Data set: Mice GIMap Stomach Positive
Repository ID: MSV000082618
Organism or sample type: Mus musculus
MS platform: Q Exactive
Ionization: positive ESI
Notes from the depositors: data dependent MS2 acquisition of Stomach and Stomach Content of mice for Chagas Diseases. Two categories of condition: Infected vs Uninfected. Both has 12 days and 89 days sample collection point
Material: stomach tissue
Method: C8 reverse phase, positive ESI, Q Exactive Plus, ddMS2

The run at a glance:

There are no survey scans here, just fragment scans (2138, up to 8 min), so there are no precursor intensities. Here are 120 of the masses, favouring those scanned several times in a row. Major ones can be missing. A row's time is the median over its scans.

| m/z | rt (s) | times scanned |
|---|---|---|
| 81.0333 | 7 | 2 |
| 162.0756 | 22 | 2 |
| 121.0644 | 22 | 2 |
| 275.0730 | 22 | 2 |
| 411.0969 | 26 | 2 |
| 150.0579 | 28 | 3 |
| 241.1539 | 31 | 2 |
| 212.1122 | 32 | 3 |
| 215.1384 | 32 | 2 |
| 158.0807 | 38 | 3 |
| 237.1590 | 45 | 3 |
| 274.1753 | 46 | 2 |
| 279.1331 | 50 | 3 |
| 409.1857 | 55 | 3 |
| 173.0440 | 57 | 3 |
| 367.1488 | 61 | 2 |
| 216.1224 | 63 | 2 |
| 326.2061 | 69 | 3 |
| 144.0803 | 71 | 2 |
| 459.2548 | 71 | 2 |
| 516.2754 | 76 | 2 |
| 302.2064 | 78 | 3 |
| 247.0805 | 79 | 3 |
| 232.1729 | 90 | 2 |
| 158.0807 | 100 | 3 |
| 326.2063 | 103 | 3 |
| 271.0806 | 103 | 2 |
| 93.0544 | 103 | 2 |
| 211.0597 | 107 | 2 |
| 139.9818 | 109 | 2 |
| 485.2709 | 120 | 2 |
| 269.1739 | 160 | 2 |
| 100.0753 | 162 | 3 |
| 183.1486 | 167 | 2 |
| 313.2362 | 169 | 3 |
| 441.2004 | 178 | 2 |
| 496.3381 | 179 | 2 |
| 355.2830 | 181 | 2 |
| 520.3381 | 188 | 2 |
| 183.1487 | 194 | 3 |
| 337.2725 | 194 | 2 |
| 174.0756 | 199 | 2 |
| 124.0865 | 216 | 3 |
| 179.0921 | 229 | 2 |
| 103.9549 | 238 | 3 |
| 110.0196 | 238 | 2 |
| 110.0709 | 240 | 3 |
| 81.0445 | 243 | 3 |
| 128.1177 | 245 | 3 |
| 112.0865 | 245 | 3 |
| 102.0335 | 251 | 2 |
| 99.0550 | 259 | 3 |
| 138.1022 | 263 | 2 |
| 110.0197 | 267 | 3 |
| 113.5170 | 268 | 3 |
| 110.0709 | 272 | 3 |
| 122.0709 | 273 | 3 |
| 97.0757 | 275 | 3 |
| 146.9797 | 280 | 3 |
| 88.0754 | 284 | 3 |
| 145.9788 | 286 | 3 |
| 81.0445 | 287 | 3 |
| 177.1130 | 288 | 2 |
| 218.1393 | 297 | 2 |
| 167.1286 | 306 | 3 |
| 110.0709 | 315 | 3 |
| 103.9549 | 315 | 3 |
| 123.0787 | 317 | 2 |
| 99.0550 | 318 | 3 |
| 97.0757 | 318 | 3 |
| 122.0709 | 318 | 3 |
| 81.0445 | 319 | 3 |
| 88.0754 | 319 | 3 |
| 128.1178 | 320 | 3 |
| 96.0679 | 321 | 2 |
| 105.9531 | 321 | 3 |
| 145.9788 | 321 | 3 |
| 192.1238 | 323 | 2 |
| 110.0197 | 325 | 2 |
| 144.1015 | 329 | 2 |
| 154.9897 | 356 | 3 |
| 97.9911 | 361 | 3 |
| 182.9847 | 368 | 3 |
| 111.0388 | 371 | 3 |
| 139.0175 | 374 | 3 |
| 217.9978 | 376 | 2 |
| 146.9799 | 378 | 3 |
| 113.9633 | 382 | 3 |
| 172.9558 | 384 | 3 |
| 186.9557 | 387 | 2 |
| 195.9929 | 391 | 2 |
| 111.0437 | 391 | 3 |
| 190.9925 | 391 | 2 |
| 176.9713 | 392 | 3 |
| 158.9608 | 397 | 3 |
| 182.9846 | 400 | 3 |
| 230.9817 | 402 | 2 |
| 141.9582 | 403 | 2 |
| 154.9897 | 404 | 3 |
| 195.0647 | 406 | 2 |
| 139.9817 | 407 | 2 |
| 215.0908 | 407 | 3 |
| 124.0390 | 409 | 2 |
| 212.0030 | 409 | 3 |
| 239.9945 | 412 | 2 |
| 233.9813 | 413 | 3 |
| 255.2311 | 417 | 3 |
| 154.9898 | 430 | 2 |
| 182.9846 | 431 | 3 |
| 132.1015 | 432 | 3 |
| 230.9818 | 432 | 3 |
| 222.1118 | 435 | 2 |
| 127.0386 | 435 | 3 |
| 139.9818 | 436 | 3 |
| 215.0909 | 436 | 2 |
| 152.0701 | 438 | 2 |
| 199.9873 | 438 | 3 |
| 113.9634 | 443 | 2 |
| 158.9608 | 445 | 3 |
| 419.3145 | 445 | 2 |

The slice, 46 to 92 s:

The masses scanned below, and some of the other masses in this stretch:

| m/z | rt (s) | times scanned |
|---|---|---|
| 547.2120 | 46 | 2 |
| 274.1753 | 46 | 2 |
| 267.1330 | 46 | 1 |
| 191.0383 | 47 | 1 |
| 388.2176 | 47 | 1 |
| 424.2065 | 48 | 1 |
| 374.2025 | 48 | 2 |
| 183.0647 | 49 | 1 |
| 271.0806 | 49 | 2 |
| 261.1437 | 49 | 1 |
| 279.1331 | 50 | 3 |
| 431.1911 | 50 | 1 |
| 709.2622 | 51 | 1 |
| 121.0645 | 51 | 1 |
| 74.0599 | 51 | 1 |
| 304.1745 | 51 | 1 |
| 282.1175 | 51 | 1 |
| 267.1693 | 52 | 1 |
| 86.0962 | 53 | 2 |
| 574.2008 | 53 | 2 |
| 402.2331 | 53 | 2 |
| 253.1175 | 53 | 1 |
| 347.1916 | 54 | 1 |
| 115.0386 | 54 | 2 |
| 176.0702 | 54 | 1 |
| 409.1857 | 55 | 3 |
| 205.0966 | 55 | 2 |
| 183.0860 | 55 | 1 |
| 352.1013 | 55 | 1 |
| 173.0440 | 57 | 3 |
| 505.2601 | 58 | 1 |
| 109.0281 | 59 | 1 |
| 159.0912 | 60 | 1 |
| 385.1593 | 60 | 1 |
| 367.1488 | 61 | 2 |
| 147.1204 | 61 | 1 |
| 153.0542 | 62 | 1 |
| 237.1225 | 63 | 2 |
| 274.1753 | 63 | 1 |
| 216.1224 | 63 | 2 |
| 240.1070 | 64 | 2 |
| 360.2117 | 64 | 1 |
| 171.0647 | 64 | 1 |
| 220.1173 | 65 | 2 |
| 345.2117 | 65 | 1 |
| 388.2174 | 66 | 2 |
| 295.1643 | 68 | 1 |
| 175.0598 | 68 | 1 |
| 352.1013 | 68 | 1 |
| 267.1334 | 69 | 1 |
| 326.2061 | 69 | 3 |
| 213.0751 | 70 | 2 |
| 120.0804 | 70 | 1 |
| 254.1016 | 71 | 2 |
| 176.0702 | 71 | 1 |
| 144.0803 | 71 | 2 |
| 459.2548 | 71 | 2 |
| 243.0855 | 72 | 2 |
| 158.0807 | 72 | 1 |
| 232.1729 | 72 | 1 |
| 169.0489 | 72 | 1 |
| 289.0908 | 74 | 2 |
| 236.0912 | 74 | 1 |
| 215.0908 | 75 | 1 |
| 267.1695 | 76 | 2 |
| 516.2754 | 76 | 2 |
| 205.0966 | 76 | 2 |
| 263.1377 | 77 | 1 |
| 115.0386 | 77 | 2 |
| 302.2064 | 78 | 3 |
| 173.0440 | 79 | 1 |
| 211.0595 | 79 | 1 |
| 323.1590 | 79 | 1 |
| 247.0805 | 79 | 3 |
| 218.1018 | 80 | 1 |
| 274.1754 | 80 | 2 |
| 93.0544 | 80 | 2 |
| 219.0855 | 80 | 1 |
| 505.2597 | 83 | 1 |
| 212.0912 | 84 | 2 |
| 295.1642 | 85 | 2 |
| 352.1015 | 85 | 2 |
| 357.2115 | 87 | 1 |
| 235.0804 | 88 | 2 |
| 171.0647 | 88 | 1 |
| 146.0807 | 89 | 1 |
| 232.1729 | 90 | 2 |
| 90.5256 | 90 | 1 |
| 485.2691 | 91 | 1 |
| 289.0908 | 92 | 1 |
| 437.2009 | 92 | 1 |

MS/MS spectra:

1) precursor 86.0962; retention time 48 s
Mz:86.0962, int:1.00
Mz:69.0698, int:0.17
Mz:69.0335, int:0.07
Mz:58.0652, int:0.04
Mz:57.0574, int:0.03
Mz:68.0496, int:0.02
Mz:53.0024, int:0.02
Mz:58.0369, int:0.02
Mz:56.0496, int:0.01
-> C5H12N+; most likely C5H11N as [M+H]+. No structure assigned. Estimated probability 0.80.
Peak assignments:
m/z 58.0652 C3H8N+
m/z 69.0698 C5H9+
m/z 86.0962 precursor
Chance of each structure for C5H11N [M+H]+:
pentan-2-imine, CCCC(C)=N, p=15%
Piperidine, C1CCNCC1, p=10%
not listed, p=75%

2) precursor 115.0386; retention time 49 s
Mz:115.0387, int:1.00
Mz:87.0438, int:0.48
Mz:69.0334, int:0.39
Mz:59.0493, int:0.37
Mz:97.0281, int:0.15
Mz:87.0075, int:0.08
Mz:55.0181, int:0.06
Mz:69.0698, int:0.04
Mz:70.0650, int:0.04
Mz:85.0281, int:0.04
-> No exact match. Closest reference: 4-Hydroxy-6-methyl-2-pyrone, Cc1cc(O)cc(=O)o1 ([M+H]+ 127.0390), shifted by -12.0000 (-C). 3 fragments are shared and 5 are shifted. Formula C5H6O3, [M+H]+. The formula is firmer than the structure.
Peak assignments:
m/z 55.0181 C3H3O+
m/z 59.0493 C3H7O+
m/z 69.0334 C4H5O+
m/z 85.0281 C4H5O2+
m/z 87.0075 C3H3O3+
m/z 87.0438 C4H7O2+
m/z 97.0281 C5H5O2+
m/z 115.0387 precursor

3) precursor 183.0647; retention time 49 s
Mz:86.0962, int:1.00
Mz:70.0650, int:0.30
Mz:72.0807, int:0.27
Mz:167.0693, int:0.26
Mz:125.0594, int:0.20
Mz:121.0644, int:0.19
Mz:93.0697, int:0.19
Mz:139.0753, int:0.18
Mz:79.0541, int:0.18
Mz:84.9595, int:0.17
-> Precursor loses CO2 to 139.0753. By mass alone: 139.0753 C8H11O2+, 125.0594 C7H9O2+, 121.0644 C8H9O+, 93.0697 C7H9+, 79.0541 C6H7+.

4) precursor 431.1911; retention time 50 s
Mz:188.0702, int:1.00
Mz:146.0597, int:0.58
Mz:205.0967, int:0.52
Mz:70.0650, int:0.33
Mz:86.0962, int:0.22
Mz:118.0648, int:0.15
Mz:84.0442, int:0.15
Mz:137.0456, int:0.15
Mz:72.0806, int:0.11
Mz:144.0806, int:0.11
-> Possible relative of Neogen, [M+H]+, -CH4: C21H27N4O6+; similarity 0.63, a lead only. Ranked ion formulas (unconfirmed): C21H27N4O6+, score 0.58. The first would be C21H26N4O6 as [M+H]+. Under C21H27N4O6+: fragment formulas: 205.0967 C11H13N2O2+, 188.0702 C11H10NO2+, 146.0597 C9H8NO+, 144.0806 C10H10N+, 137.0456 C5H5N4O+, 118.0648 C8H8N+, 86.0962 C5H12N+, 84.0442 C4H6NO+, 72.0806 C4H10N+, 70.0650 C4H8N+.

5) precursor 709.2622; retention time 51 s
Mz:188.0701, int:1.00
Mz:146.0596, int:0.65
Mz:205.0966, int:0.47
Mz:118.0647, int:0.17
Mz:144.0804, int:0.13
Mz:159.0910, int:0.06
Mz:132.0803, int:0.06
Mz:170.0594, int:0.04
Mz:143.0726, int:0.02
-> Ranked ion formulas (unconfirmed): C29H45N2O18+, score 0.09. By mass alone: 159.0910 C10H11N2+, 144.0804 C10H10N+, 132.0803 C9H10N+, 118.0647 C8H8N+.

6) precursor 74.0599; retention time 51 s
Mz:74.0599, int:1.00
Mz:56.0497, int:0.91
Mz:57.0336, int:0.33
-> Ion formula C3H8NO+; adduct and structure open. May be an in-source fragment. Estimated probability 1.00.
Peak assignments:
m/z 56.0497 C3H6N+
m/z 57.0336 C3H5O+
m/z 74.0599 precursor

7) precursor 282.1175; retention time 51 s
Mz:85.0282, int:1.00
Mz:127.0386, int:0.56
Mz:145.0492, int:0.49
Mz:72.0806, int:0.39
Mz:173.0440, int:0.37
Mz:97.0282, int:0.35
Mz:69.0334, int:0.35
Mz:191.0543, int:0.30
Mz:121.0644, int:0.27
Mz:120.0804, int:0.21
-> Ion formula probably C10H20NO8+. Estimated probability 0.59.
Peak assignments:
m/z 69.0334 C4H5O+
m/z 85.0282 C4H5O2+
m/z 97.0282 C5H5O2+
m/z 121.0644 C8H9O+
m/z 127.0386 C6H7O3+
m/z 145.0492 C6H9O4+
m/z 173.0440 C7H9O5+
m/z 191.0543 C7H11O6+

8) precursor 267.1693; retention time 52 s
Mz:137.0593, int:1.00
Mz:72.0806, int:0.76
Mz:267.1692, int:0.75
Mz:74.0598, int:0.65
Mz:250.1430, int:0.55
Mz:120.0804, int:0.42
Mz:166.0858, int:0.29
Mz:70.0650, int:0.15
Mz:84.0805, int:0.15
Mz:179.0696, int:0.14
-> Ion formula C14H23N2O3+; adduct and structure open. Estimated probability 0.99. Likely class: Phenols.
Peak assignments:
m/z 70.0650 C4H8N+
m/z 72.0806 C4H10N+
m/z 74.0598 C3H8NO+
m/z 84.0805 C5H10N+
m/z 120.0804 C8H10N+
m/z 137.0593 C8H9O2+
m/z 166.0858 C9H12NO2+
m/z 179.0696 C10H11O3+
m/z 250.1430 C14H20NO3+
m/z 267.1692 precursor

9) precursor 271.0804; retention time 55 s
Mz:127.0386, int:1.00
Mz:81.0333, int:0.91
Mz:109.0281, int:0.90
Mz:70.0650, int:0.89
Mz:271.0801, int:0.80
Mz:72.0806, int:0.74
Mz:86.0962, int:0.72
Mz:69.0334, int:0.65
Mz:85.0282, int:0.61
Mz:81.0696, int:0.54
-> Precursor loses C6H10O5 to 109.0281. By mass alone: 127.0386 C6H7O3+, 109.0281 C6H5O2+, 85.0282 C4H5O2+, 81.0696 C6H9+, 81.0333 C5H5O+, 70.0650 C4H8N+, 69.0334 C4H5O+.

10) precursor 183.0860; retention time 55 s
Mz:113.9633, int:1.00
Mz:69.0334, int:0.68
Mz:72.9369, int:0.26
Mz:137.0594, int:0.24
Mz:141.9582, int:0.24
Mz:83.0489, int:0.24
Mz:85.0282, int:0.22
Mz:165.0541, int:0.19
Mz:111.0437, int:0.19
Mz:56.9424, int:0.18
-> [M+H]+ of C6H14O6; probably Mannitol, OCC(O)C(O)C(O)C(O)CO or a near isomer. Much of the strong signal is not assigned to this ion.

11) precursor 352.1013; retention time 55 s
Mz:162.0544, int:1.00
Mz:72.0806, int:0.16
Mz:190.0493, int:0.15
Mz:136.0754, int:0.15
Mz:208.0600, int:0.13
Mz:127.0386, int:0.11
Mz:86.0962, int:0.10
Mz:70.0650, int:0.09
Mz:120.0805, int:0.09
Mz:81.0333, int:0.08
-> Ion formula C16H18NO8+; adduct and structure open. Estimated probability 0.99.
Peak assignments:
m/z 70.0650 C4H8N+
m/z 72.0806 C4H10N+
m/z 81.0333 C5H5O+
m/z 86.0962 C5H12N+
m/z 120.0805 C8H10N+
m/z 127.0386 C6H7O3+
m/z 136.0754 C8H10NO+
m/z 162.0544 C9H8NO2+
m/z 190.0493 C10H8NO3+
m/z 208.0600 C10H10NO4+

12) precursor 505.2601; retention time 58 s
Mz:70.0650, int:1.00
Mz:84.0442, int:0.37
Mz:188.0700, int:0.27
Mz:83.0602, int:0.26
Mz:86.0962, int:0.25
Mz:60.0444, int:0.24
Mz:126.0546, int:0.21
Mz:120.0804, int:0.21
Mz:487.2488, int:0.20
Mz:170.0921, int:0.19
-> C20H37N6O9+; most likely C20H36N6O9 as [M+H]+. No structure assigned. Estimated probability 0.95.
Peak assignments:
m/z 60.0444 C2H6NO+
m/z 70.0650 C4H8N+
m/z 83.0602 C4H7N2+
m/z 84.0442 C4H6NO+
m/z 86.0962 C5H12N+
m/z 120.0804 C8H10N+
m/z 126.0546 C6H8NO2+
m/z 170.0921 C7H12N3O2+
m/z 188.0700 C11H10NO2+
m/z 487.2488 C20H35N6O8+
Chance of each structure for C20H36N6O9 [M+H]+:
CC(C)CC(NC(=O)C(C)NC(=O)C(CO)NC(=O)C(CO)NC(=O)C(N)CCC(N)=O)C(=O)O (in silico), p=15%
not listed, p=85%

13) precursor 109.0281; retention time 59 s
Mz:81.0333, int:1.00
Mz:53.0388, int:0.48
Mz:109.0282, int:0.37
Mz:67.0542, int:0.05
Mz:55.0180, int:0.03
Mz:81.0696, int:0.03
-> Ion formula C6H5O2+; adduct and structure open. Estimated probability 1.00.
Peak assignments:
m/z 53.0388 C4H5+
m/z 81.0333 C5H5O+
m/z 109.0282 precursor

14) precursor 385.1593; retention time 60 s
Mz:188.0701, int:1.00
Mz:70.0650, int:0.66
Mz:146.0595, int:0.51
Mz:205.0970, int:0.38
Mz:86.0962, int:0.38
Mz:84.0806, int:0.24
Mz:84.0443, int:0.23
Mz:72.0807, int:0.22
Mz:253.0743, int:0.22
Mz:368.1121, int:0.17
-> Ion formula probably C17H25N2O8+. Estimated probability 0.77.
Peak assignments:
m/z 70.0650 C4H8N+
m/z 72.0807 C4H10N+
m/z 84.0443 C4H6NO+
m/z 84.0806 C5H10N+
m/z 86.0962 C5H12N+
m/z 146.0595 C9H8NO+
m/z 188.0701 C11H10NO2+
m/z 205.0970 C11H13N2O2+
Chance of each structure for C17H24N2O8 [M+H]+:
O=C(O)C(Cc1c[nH]c2ccccc12)NC(O)C(O)C(O)C(O)C(O)CO, p=15%
NC(Cc1c[nH]c2ccccc12)C(=O)OC(O)C(O)C(O)C(O)C(O)CO, p=7%
not listed, p=78%

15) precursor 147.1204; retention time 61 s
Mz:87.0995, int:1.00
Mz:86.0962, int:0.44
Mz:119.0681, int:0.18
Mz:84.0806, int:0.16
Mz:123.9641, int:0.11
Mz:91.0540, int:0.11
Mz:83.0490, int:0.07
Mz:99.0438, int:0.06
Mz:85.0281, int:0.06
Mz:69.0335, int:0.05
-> Ion formula C7H16NO2+; adduct and structure open. What was isolated is the M+1 isotope of that ion.

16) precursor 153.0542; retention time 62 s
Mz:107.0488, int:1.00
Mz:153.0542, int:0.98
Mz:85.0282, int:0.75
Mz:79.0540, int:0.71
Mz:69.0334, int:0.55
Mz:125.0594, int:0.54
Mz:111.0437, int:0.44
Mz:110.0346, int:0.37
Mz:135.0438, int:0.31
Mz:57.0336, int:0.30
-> Ion formula C8H9O3+; adduct and structure open. Estimated probability 1.00.
Peak assignments:
m/z 57.0336 C3H5O+
m/z 69.0334 C4H5O+
m/z 79.0540 C6H7+
m/z 85.0282 C4H5O2+
m/z 107.0488 C7H7O+
m/z 111.0437 C6H7O2+
m/z 125.0594 C7H9O2+
m/z 135.0438 C8H7O2+
m/z 153.0542 precursor

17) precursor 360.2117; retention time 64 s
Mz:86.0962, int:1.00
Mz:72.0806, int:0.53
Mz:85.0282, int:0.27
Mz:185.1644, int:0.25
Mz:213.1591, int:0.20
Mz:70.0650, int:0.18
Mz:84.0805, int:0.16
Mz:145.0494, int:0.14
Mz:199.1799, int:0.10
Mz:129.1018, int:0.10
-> C16H30N3O6+; most likely C16H29N3O6 as [M+H]+. No structure assigned. This scan alone may not settle the call. Estimated probability 0.90.
Peak assignments:
m/z 70.0650 C4H8N+
m/z 72.0806 C4H10N+
m/z 84.0805 C5H10N+
m/z 85.0282 C4H5O2+
m/z 86.0962 C5H12N+
m/z 129.1018 C6H13N2O+
m/z 145.0494 C6H9O4+
m/z 185.1644 C10H21N2O+
m/z 199.1799 C11H23N2O+
m/z 213.1591 C11H21N2O2+
Chance of each structure for C16H29N3O6 [M+H]+:
Ile-Val-Glu, CCC(C)C(N)C(=O)NC(C(=O)NC(CCC(=O)O)C(=O)O)C(C)C, p=39%
Leu-Val-Glu, CC(C)CC(N)C(=O)NC(C(=O)NC(CCC(=O)O)C(=O)O)C(C)C, p=5%
Val-Ile-Glu, CCC(C)C(NC(=O)C(N)C(C)C)C(=O)NC(CCC(=O)O)C(=O)O, p=3%
not listed, p=53%

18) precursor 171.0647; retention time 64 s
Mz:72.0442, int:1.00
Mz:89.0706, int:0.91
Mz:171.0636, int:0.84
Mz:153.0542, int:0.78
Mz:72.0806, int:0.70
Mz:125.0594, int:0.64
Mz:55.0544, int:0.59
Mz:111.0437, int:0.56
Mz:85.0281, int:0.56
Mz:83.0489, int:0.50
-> Precursor loses H2O to 153.0542, CH2O2 to 125.0594, C2H4O2 to 111.0437. By mass alone: 153.0542 C8H9O3+, 125.0594 C7H9O2+, 111.0437 C6H7O2+, 89.0706 C3H9N2O+, 85.0281 C4H5O2+, 83.0489 C5H7O+, 55.0544 C4H7+.

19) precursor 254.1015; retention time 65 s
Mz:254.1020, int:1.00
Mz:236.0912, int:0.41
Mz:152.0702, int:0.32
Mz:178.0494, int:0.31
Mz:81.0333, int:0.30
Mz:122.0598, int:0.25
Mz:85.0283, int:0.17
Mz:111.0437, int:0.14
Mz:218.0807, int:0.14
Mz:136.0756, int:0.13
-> Ion formula C12H16NO5+; adduct and structure open. Estimated probability 0.99.
Peak assignments:
m/z 81.0333 C5H5O+
m/z 85.0283 C4H5O2+
m/z 111.0437 C6H7O2+
m/z 122.0598 C7H8NO+
m/z 136.0756 C8H10NO+
m/z 152.0702 C8H10NO2+
m/z 178.0494 C9H8NO3+
m/z 218.0807 C12H12NO3+
m/z 236.0912 C12H14NO4+
m/z 254.1020 precursor

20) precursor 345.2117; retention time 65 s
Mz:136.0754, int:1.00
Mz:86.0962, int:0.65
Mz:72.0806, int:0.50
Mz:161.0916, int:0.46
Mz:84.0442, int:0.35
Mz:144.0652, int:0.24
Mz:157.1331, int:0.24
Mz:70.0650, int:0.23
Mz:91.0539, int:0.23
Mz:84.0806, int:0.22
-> C15H29N4O5+; most likely C15H28N4O5 as [M+H]+. No structure assigned. Estimated probability 0.98.
Peak assignments:
m/z 70.0650 C4H8N+
m/z 72.0806 C4H10N+
m/z 84.0442 C4H6NO+
m/z 84.0806 C5H10N+
m/z 86.0962 C5H12N+
m/z 91.0539 C7H7+
m/z 136.0754 C8H10NO+
m/z 144.0652 C6H10NO3+
m/z 157.1331 C8H17N2O+
m/z 161.0916 C6H13N2O3+

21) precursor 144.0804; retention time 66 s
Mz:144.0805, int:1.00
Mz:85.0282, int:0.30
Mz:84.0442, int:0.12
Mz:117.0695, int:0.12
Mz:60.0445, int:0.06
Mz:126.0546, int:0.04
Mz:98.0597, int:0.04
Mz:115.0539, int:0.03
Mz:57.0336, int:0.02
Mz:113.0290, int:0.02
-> Ion formula probably C10H10N+.

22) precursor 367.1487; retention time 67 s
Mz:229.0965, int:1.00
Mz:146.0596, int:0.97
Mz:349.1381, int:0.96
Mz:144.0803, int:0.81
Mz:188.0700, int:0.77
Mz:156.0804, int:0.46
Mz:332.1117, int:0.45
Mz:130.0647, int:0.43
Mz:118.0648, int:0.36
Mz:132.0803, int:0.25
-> [M+H]+ of C17H22N2O7. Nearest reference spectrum 1-beta-D-Glucopyranosyl-L-tryptophan, NC(Cc1cn(C2OC(CO)C(O)C(O)C2O)c2ccccc12)C(=O)O; the fit is partial, so an isomer is as likely.
Peak assignments:
m/z 118.0648 C8H8N+
m/z 130.0647 C9H8N+
m/z 132.0803 C9H10N+
m/z 144.0803 C10H10N+
m/z 146.0596 C9H8NO+
m/z 156.0804 C11H10N+
m/z 188.0700 C11H10NO2+
m/z 229.0965 C13H13N2O2+
m/z 332.1117 C17H18NO6+

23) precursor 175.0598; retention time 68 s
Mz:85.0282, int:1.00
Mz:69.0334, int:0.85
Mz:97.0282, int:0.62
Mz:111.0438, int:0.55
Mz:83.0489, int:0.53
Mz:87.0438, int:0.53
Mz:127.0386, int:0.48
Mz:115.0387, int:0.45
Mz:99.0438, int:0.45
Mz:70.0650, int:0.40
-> Precursor loses C2H4O2 to 115.0387, CH2O2 + H2O to 111.0438. By mass alone: 127.0386 C6H7O3+, 115.0387 C5H7O3+, 111.0438 C6H7O2+, 99.0438 C5H7O2+, 97.0282 C5H5O2+, 87.0438 C4H7O2+, 85.0282 C4H5O2+, 83.0489 C5H7O+, 70.0650 C4H8N+, 69.0334 C4H5O+.

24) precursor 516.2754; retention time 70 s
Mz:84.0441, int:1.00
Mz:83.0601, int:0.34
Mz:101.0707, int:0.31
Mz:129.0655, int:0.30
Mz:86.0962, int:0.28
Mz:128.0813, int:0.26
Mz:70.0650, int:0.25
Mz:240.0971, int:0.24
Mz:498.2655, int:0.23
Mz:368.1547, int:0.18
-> C21H38N7O8+; most likely C21H37N7O8 as [M+H]+. No structure assigned. Estimated probability 0.94. Likely class: Polypeptides.
Peak assignments:
m/z 70.0650 C4H8N+
m/z 83.0601 C4H7N2+
m/z 84.0441 C4H6NO+
m/z 86.0962 C5H12N+
m/z 101.0707 C4H9N2O+
m/z 128.0813 C5H10N3O+
m/z 129.0655 C5H9N2O2+
m/z 240.0971 C10H14N3O4+
m/z 368.1547 C15H22N5O6+
m/z 498.2655 C21H36N7O7+
Chance of each structure for C21H37N7O8 [M+H]+:
CC(C)CC(NC(=O)C(CCC(N)=O)NC(=O)C(CCC(N)=O)NC(=O)C(N)CCC(N)=O)C(=O)O (in silico), p=7%
CCC(C)C(NC(=O)C(CCC(N)=O)NC(=O)C(CCC(N)=O)NC(=O)C(N)CCC(N)=O)C(=O)O (in silico), p=5%
not listed, p=88%

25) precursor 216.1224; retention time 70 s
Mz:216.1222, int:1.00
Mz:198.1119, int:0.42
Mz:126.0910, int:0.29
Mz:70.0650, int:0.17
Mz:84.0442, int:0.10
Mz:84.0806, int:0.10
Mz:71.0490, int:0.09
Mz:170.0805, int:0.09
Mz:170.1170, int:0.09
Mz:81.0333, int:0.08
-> Ion formula C10H18NO4+; adduct and structure open. Estimated probability 0.98.
Peak assignments:
m/z 70.0650 C4H8N+
m/z 71.0490 C4H7O+
m/z 81.0333 C5H5O+
m/z 84.0442 C4H6NO+
m/z 84.0806 C5H10N+
m/z 126.0910 C7H12NO+
m/z 170.0805 C8H12NO3+
m/z 170.1170 C9H16NO2+
m/z 198.1119 C10H16NO3+
m/z 216.1222 precursor

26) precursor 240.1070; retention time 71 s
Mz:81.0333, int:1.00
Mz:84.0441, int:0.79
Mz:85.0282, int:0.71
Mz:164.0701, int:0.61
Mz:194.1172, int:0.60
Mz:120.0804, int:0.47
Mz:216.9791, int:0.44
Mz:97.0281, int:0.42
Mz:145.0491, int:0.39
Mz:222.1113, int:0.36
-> Ion formula probably C8H18NO7+. This scan alone may not settle the call. Estimated probability 0.85.
Peak assignments:
m/z 81.0333 C5H5O+
m/z 85.0282 C4H5O2+
m/z 97.0281 C5H5O2+
m/z 145.0491 C6H9O4+

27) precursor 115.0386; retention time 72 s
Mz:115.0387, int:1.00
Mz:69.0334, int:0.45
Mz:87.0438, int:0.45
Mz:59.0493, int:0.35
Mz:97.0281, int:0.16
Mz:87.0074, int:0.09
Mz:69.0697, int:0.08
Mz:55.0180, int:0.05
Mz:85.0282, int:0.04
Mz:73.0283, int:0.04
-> Level 3: related to the [M+H]+ ion of 4-Hydroxy-6-methyl-2-pyrone, Cc1cc(O)cc(=O)o1, with -C (-12.0000 Da). 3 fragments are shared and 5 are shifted. So [M+H]+ of C5H6O3. The link is tentative.
Peak assignments:
m/z 55.0180 C3H3O+
m/z 59.0493 C3H7O+
m/z 69.0334 C4H5O+
m/z 73.0283 C3H5O2+
m/z 85.0282 C4H5O2+
m/z 87.0074 C3H3O3+
m/z 87.0438 C4H7O2+
m/z 97.0281 C5H5O2+
m/z 115.0387 precursor

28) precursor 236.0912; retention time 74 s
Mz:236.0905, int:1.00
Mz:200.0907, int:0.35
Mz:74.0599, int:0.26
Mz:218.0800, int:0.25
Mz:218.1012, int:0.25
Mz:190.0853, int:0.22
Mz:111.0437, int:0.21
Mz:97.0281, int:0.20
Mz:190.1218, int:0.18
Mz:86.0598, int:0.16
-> Ion formula C12H14NO4+; adduct and structure open. Estimated probability 0.99.
Peak assignments:
m/z 74.0599 C3H8NO+
m/z 86.0598 C4H8NO+
m/z 97.0281 C5H5O2+
m/z 111.0437 C6H7O2+
m/z 190.0853 C11H12NO2+
m/z 218.0800 C12H12NO3+
m/z 236.0905 precursor

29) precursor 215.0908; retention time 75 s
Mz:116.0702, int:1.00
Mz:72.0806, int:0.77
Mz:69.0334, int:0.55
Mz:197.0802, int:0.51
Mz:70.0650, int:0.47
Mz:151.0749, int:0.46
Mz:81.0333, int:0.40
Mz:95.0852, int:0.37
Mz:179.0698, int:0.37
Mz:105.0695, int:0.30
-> Precursor loses H2O to 197.0802, 2 H2O to 179.0698, CH2O2 + H2O to 151.0749, C6H10O4 to 69.0334. By mass alone: 105.0695 C8H9+, 95.0852 C7H11+, 81.0333 C5H5O+, 72.0806 C4H10N+, 70.0650 C4H8N+, 69.0334 C4H5O+.

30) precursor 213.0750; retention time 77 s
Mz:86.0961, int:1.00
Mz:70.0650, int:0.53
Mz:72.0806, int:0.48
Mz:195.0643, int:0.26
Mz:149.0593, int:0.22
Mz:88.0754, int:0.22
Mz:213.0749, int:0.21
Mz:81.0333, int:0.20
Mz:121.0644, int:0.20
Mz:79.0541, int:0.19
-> Precursor loses H2O to 195.0643, CH2O2 + H2O to 149.0593, C5H8O4 to 81.0333. By mass alone: 121.0644 C8H9O+, 81.0333 C5H5O+, 79.0541 C6H7+, 70.0650 C4H8N+.

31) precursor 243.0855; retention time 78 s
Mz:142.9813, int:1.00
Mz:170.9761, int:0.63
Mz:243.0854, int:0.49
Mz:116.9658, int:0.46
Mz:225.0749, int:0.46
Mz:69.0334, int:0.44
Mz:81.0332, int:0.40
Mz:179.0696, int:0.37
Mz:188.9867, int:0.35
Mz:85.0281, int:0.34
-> Precursor loses H2O to 225.0749, CH2O2 + H2O to 179.0696, C6H10O5 to 81.0332. By mass alone: 85.0281 C4H5O2+, 81.0332 C5H5O+, 69.0334 C4H5O+.

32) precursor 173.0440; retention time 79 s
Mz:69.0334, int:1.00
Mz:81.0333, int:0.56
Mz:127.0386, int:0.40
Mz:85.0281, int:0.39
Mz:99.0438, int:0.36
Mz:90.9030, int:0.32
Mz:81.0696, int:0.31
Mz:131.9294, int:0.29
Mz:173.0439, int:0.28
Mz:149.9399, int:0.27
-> Ion formula C7H9O5+; adduct and structure open. Estimated probability 1.00.
Peak assignments:
m/z 69.0334 C4H5O+
m/z 81.0333 C5H5O+
m/z 85.0281 C4H5O2+
m/z 99.0438 C5H7O2+
m/z 127.0386 C6H7O3+
m/z 173.0439 precursor

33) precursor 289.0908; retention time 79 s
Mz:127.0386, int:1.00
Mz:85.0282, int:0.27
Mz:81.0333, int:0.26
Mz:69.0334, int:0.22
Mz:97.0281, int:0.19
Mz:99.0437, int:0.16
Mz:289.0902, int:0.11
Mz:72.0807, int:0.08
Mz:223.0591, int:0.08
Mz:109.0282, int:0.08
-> Ion formula C12H17O8+; adduct and structure open. Estimated probability 1.00.
Peak assignments:
m/z 69.0334 C4H5O+
m/z 81.0333 C5H5O+
m/z 85.0282 C4H5O2+
m/z 97.0281 C5H5O2+
m/z 99.0437 C5H7O2+
m/z 109.0282 C6H5O2+
m/z 127.0386 C6H7O3+
m/z 223.0591 C11H11O5+
m/z 289.0902 precursor

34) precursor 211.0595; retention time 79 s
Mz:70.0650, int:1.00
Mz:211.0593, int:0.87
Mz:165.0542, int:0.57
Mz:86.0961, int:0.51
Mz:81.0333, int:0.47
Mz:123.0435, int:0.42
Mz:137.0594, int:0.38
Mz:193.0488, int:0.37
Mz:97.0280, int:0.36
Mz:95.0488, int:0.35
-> Precursor loses H2O to 193.0488, CH2O2 to 165.0542, C2H2O3 to 137.0594. By mass alone: 137.0594 C8H9O2+, 123.0435 C7H7O2+, 97.0280 C5H5O2+, 95.0488 C6H7O+, 81.0333 C5H5O+.

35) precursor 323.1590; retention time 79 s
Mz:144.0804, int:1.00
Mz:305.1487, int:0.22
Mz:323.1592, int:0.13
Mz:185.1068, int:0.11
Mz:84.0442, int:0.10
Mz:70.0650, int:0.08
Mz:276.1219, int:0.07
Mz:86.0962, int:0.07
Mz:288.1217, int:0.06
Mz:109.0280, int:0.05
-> C16H23N2O5+; most likely C16H22N2O5 as [M+H]+. No structure assigned. Estimated probability 0.94.
Peak assignments:
m/z 70.0650 C4H8N+
m/z 84.0442 C4H6NO+
m/z 86.0962 C5H12N+
m/z 109.0280 C6H5O2+
m/z 144.0804 C10H10N+
m/z 185.1068 C12H13N2+
m/z 276.1219 C15H18NO4+
m/z 288.1217 C16H18NO4+
m/z 305.1487 C16H21N2O4+
m/z 323.1592 precursor
Chance of each structure for C16H22N2O5 [M+H]+:
OCC1OC(O)C(NCCc2c[nH]c3ccccc23)C(O)C1O (in silico), p=7%
NCCc1cn(C2OC(CO)C(O)C(O)C2O)c2ccccc12, p=6%
OCC1OC(NCCc2c[nH]c3ccccc23)C(O)C(O)C1O (in silico), p=3%
not listed, p=84%

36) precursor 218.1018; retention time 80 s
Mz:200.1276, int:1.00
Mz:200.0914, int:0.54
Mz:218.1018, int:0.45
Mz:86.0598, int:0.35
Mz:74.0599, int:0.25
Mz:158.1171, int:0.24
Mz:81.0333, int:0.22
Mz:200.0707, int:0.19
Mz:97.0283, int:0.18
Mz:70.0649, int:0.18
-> Ion formula probably C9H16NO5+. Estimated probability 0.70.
Peak assignments:
m/z 70.0649 C4H8N+
m/z 74.0599 C3H8NO+
m/z 81.0333 C5H5O+
m/z 86.0598 C4H8NO+
m/z 97.0283 C5H5O2+
m/z 200.0914 C9H14NO4+
m/z 218.1018 precursor

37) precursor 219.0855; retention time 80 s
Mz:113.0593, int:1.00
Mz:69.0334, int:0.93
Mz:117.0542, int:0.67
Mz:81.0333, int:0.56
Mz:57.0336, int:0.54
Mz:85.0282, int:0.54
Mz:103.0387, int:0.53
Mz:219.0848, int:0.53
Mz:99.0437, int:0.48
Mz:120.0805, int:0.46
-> Precursor loses C6H10O5 to 57.0336. By mass alone: 120.0805 C8H10N+, 117.0542 C5H9O3+, 113.0593 C6H9O2+, 103.0387 C4H7O3+, 99.0437 C5H7O2+, 85.0282 C4H5O2+, 81.0333 C5H5O+, 69.0334 C4H5O+, 57.0336 C3H5O+.

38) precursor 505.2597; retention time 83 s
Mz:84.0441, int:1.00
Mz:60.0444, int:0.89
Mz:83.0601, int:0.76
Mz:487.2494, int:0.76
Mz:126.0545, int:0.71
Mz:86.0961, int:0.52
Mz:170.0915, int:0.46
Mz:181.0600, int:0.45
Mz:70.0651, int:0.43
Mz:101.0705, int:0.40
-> C20H37N6O9+; most likely C20H36N6O9 as [M+H]+. No structure assigned. Estimated probability 0.98.
Peak assignments:
m/z 60.0444 C2H6NO+
m/z 70.0651 C4H8N+
m/z 83.0601 C4H7N2+
m/z 84.0441 C4H6NO+
m/z 86.0961 C5H12N+
m/z 101.0705 C4H9N2O+
m/z 126.0545 C6H8NO2+
m/z 170.0915 C7H12N3O2+
m/z 181.0600 C8H9N2O3+
m/z 487.2494 C20H35N6O8+
Chance of each structure for C20H36N6O9 [M+H]+:
CC(C)CC(NC(=O)C(C)NC(=O)C(CO)NC(=O)C(CO)NC(=O)C(N)CCC(N)=O)C(=O)O (in silico), p=15%
not listed, p=85%

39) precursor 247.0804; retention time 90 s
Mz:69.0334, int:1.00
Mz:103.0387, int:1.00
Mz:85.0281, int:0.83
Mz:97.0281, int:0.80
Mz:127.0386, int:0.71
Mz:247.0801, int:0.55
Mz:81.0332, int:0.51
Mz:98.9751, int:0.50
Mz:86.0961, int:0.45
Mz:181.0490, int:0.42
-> Precursor loses C6H10O5 to 85.0281. By mass alone: 127.0386 C6H7O3+, 103.0387 C4H7O3+, 97.0281 C5H5O2+, 85.0281 C4H5O2+, 81.0332 C5H5O+, 69.0334 C4H5O+.

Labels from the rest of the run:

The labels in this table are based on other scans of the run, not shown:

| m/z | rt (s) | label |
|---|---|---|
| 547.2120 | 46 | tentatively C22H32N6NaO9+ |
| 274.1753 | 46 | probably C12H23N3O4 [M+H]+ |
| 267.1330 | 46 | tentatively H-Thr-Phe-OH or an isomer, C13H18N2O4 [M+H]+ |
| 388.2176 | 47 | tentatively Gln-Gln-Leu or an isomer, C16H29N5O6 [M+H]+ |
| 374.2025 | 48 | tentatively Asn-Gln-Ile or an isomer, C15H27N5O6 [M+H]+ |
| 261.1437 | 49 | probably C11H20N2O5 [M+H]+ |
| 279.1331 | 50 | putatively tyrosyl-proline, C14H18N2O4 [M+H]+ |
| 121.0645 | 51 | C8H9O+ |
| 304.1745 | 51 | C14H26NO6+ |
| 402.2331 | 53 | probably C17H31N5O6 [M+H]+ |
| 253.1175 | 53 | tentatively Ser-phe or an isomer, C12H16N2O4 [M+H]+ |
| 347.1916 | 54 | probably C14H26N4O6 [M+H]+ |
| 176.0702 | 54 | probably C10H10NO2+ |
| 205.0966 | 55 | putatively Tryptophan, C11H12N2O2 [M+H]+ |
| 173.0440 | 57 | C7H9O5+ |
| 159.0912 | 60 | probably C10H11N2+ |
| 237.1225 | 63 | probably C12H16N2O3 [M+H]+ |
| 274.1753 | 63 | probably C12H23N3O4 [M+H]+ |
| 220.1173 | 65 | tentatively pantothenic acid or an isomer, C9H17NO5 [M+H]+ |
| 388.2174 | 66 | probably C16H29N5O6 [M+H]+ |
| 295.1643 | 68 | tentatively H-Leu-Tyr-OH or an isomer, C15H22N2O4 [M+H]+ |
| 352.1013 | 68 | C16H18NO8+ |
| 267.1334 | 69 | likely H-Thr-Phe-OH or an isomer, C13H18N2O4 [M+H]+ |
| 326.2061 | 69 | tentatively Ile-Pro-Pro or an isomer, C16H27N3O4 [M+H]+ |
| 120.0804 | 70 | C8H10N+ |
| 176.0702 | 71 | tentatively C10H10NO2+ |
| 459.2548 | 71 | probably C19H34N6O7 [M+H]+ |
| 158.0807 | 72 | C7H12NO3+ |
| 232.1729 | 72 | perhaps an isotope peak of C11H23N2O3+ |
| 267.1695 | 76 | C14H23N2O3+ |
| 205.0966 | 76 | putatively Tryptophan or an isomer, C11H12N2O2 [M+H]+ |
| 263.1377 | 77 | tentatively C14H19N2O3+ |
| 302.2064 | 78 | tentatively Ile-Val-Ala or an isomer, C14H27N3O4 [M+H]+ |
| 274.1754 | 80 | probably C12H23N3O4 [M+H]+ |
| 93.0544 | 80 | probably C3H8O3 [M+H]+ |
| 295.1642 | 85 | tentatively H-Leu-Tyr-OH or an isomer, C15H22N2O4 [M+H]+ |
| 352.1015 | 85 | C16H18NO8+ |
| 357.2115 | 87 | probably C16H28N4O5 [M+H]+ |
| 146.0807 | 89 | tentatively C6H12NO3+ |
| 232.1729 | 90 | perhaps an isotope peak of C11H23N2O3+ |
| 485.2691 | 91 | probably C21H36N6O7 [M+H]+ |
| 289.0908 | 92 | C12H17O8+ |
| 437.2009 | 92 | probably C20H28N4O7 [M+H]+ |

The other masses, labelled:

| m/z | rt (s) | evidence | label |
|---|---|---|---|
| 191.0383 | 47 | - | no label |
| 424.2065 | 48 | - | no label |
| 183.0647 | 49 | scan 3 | no label |
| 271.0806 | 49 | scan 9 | no label |
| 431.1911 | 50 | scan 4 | no label |
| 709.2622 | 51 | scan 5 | no label |
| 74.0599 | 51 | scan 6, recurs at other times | C3H8NO+ (perhaps background, or a peak's tail) |
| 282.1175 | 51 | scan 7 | tentatively C10H20NO8+ |
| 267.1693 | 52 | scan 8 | C14H23N2O3+ |
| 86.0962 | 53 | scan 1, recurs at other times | probably C5H11N [M+H]+ (perhaps background, or a peak's tail) |
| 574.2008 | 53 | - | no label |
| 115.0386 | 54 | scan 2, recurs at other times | probably C5H6O3 [M+H]+ (perhaps background, or a peak's tail) |
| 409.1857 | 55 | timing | probably [2M+H]+ of the molecule that gives 205.0966 (putatively Tryptophan) |
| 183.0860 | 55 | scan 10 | likely Mannitol or an isomer, C6H14O6 [M+H]+ (the spectrum may be mixed) |
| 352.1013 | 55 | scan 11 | C16H18NO8+ |
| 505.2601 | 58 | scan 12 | probably C20H36N6O9 [M+H]+ |
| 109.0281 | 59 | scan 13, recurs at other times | C6H5O2+ (perhaps background, or a peak's tail) |
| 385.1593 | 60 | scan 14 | tentatively C17H25N2O8+ |
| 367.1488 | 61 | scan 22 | tentatively 1-beta-D-Glucopyranosyl-L-tryptophan or an isomer, C17H22N2O7 [M+H]+ |
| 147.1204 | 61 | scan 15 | perhaps an isotope peak of C7H16NO2+ |
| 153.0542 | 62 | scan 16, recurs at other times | C8H9O3+ (perhaps background, or a peak's tail) |
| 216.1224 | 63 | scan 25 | C10H18NO4+ |
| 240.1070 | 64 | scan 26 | tentatively C8H18NO7+ |
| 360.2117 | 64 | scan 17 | probably C16H29N3O6 [M+H]+ |
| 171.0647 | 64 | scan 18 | no label |
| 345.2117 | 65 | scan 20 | probably C15H28N4O5 [M+H]+ |
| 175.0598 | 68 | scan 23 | no label |
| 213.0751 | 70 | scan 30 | no label |
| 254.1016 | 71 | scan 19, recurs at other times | C12H16NO5+ (perhaps background, or a peak's tail) |
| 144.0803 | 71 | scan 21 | tentatively C10H10N+ |
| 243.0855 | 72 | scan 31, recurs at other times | no label (perhaps background, or a peak's tail) |
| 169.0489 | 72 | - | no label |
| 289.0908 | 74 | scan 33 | C12H17O8+ |
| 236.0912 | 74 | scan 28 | C12H14NO4+ |
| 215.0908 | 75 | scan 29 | no label |
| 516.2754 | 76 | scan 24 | probably C21H37N7O8 [M+H]+ |
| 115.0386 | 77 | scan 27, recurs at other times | probably C5H6O3 [M+H]+ (perhaps background, or a peak's tail) |
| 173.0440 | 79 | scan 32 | C7H9O5+ |
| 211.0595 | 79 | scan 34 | no label |
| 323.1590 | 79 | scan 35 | probably C16H22N2O5 [M+H]+ |
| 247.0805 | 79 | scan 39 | no label |
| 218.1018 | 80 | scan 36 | tentatively C9H16NO5+ |
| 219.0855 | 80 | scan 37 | no label |
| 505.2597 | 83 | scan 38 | probably C20H36N6O9 [M+H]+ |
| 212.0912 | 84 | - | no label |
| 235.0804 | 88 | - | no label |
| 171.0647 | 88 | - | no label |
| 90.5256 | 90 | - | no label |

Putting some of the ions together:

- At 55 s, 2 masses probably come from one molecule, putatively Tryptophan (C11H12N2O2): 205.0966 [M+H]+ and 409.1857 [2M+H]+.